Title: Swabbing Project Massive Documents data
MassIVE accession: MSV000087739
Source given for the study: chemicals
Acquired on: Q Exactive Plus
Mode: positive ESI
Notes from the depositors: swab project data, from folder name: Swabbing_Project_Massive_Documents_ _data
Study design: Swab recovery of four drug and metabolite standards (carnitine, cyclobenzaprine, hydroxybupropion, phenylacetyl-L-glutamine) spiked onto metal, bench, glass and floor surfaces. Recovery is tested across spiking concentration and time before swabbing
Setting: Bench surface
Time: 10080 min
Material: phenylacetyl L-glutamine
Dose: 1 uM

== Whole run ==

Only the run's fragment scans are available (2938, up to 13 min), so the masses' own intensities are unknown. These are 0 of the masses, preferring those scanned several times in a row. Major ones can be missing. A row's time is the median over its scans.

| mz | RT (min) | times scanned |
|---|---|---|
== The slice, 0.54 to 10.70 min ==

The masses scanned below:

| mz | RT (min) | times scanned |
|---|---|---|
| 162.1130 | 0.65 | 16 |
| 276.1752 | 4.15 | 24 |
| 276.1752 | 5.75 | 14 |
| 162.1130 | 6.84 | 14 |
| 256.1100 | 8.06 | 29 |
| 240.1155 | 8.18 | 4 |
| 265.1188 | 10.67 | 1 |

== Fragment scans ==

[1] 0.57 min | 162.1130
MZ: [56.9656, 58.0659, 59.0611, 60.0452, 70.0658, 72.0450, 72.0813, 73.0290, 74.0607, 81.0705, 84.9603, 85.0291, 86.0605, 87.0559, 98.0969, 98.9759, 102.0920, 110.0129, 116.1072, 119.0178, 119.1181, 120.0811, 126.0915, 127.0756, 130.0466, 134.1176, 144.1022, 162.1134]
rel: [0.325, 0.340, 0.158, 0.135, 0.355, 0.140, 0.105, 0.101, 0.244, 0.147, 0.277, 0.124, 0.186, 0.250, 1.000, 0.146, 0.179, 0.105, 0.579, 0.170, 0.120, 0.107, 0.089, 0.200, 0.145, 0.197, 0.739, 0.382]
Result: Ion formula C7H16NO3+; adduct and structure open. (p = 1.00). Class: Carboxylic acids and derivatives.
Peak assignments: 162.1134 precursor; 144.1022 C7H14NO2+ (loss of H2O); 134.1176 C6H16NO2+ (loss of CO); 127.0756 C7H11O2+ (loss of H2O + NH3); 126.0915 C7H12NO+ (loss of 2 H2O); 116.1072 C6H14NO+ (loss of CH2O2); 102.0920 C5H12NO+ (loss of C2H4O2); 98.0969 C6H12N+ (loss of CH2O2 + H2O); 86.0605 C4H8NO+ (loss of C3H8O2); 85.0291 C4H5O2+; 81.0705 C6H9+; 74.0607 C3H8NO+ (loss of C4H8O2); 73.0290 C3H5O2+ (loss of C4H11NO); 72.0813 C4H10N+ (loss of C3H6O3); 72.0450 C3H6NO+ (loss of C4H10O2); 70.0658 C4H8N+ (loss of C3H8O3); 60.0452 C2H6NO+; 58.0659 C3H8N+

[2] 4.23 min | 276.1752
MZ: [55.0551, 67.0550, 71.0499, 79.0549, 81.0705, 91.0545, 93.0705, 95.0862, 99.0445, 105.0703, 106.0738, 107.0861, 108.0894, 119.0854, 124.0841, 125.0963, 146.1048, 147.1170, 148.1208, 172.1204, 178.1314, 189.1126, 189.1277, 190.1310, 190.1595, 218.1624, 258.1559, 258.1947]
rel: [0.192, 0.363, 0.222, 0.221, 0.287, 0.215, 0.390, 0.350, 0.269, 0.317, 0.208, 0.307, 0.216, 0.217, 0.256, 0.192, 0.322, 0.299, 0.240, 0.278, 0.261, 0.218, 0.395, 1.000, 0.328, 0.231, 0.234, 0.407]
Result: Best ion formula, uncertain: C20H22N+. A better scan would help confirm this.

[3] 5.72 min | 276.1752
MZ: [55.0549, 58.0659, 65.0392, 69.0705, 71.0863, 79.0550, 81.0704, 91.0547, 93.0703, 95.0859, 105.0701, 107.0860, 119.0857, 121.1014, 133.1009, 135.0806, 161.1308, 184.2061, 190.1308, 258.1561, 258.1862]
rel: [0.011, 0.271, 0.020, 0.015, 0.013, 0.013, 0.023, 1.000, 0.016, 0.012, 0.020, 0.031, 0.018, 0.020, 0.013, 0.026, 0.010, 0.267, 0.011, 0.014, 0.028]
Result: Ion formula C20H22N+; adduct and structure open. (p = 0.92).
Peak assignments: 91.0547 C7H7+; 58.0659 C3H8N+

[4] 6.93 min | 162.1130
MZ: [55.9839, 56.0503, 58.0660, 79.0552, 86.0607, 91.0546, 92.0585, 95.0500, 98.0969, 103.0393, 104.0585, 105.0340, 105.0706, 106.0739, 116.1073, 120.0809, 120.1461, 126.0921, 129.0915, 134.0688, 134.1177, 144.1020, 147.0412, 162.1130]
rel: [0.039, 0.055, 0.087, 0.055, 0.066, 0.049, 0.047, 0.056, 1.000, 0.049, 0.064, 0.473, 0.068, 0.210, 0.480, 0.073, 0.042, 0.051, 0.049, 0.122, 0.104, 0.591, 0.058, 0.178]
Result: Ion formula C7H16NO3+; adduct and structure open. (p = 1.00). Class: Carboxylic acids and derivatives.
Peak assignments: 162.1130 precursor; 144.1020 C7H14NO2+ (loss of H2O); 134.1177 C6H16NO2+ (loss of CO); 126.0921 C7H12NO+ (loss of 2 H2O); 116.1073 C6H14NO+ (loss of CH2O2); 103.0393 C4H7O3+ (loss of C3H9N); 98.0969 C6H12N+ (loss of CH2O2 + H2O); 95.0500 C6H7O+; 91.0546 C7H7+; 86.0607 C4H8NO+ (loss of C3H8O2); 79.0552 C6H7+; 58.0660 C3H8N+; 56.0503 C3H6N+

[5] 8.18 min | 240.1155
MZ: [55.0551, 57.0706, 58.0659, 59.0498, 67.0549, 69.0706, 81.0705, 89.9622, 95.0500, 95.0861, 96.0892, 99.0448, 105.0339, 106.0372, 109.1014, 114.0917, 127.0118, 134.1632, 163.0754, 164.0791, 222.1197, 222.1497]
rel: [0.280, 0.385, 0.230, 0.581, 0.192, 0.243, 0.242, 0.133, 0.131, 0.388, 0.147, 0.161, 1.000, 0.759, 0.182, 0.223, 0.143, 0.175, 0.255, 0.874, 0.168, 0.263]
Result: Best ion formula, uncertain: C13H19ClNO+. (p = 0.65).
Ranked candidates for C13H18ClNO [M+H]+: N-(6-chlorohexyl)benzamide, O=C(NCCCCCCCl)c1ccccc1, p=0.32; not listed, p=0.68
Peak assignments: 114.0917 C6H12NO+; 109.1014 C8H13+; 105.0339 C7H5O+; 95.0861 C7H11+; 95.0500 C6H7O+; 81.0705 C6H9+; 69.0706 C5H9+; 67.0549 C5H7+; 59.0498 C3H7O+; 58.0659 C3H8N+; 57.0706 C4H9+; 55.0551 C4H7+

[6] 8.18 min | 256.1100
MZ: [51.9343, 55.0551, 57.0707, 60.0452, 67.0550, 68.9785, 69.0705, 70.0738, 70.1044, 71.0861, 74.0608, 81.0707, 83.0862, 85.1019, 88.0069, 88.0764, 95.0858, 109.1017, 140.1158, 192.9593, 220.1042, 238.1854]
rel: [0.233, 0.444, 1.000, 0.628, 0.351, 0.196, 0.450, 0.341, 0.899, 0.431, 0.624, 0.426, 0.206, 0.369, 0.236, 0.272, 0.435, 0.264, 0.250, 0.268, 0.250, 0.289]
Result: Best ion formula, uncertain: C13H19ClNO2+. (p = 0.56).
Peak assignments: 109.1017 C8H13+; 95.0858 C7H11+; 88.0764 C4H10NO+; 85.1019 C6H13+; 83.0862 C6H11+; 81.0707 C6H9+; 74.0608 C3H8NO+; 71.0861 C5H11+; 69.0705 C5H9+; 67.0550 C5H7+; 60.0452 C2H6NO+; 57.0707 C4H9+; 55.0551 C4H7+

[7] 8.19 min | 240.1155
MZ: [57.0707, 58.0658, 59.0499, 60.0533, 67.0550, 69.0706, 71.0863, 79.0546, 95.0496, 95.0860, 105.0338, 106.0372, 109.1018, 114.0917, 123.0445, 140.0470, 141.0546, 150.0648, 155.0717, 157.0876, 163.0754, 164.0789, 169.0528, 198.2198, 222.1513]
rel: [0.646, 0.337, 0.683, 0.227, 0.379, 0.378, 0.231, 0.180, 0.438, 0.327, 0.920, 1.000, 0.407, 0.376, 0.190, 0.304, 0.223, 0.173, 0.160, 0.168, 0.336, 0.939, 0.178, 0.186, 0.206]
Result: Best ion formula, uncertain: C13H19ClNO+. A better scan would help confirm this. (p = 0.72).
Peak assignments: 114.0917 C6H12NO+; 109.1018 C8H13+; 105.0338 C7H5O+; 95.0860 C7H11+; 95.0496 C6H7O+; 79.0546 C6H7+; 71.0863 C5H11+; 69.0706 C5H9+; 67.0550 C5H7+; 59.0499 C3H7O+; 58.0658 C3H8N+; 57.0707 C4H9+

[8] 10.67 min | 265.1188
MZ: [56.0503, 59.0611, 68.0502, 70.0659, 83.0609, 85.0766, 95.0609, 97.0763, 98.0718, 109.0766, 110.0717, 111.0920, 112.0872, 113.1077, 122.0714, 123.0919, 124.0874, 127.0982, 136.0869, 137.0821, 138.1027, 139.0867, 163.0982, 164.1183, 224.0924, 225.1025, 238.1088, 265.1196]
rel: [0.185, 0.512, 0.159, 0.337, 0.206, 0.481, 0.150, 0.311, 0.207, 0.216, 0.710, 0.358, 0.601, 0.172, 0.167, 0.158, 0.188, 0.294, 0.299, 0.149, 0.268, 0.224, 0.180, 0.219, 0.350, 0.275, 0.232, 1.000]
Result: Best formula C13H16N2O4 as [M+H]+; not identified further.
Peak assignments: 265.1196 precursor; 238.1088 C12H16NO4+ (loss of HCN); 224.0924 C11H14NO4+ (loss of C2H3N); 163.0982 C10H13NO+•; 139.0867 C7H11N2O+; 137.0821 C5H13O4+; 123.0919 C7H11N2+; 113.1077 C6H13N2+; 111.0920 C6H11N2+; 109.0766 C6H9N2+; 97.0763 C5H9N2+; 95.0609 C5H7N2+; 85.0766 C4H9N2+; 83.0609 C4H7N2+; 70.0659 C4H8N+; 68.0502 C4H6N+; 59.0611 C2H7N2+; 56.0503 C3H6N+

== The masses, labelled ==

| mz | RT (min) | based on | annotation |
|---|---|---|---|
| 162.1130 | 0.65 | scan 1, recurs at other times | C7H16NO3+ (perhaps background, or a peak's tail) |
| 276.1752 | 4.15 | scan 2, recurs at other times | tentatively C20H22N+ (perhaps background, or a peak's tail) |
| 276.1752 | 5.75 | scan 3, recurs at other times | C20H22N+ (perhaps background, or a peak's tail) |
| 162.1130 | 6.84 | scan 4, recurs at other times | C7H16NO3+ (perhaps background, or a peak's tail) |
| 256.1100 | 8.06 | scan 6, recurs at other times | tentatively C13H19ClNO2+ (perhaps background, or a peak's tail) |
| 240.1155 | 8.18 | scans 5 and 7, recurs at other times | tentatively C13H19ClNO+ (perhaps background, or a peak's tail) |
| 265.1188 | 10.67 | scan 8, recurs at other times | probably C13H16N2O4 [M+H]+ (perhaps background, or a peak's tail) |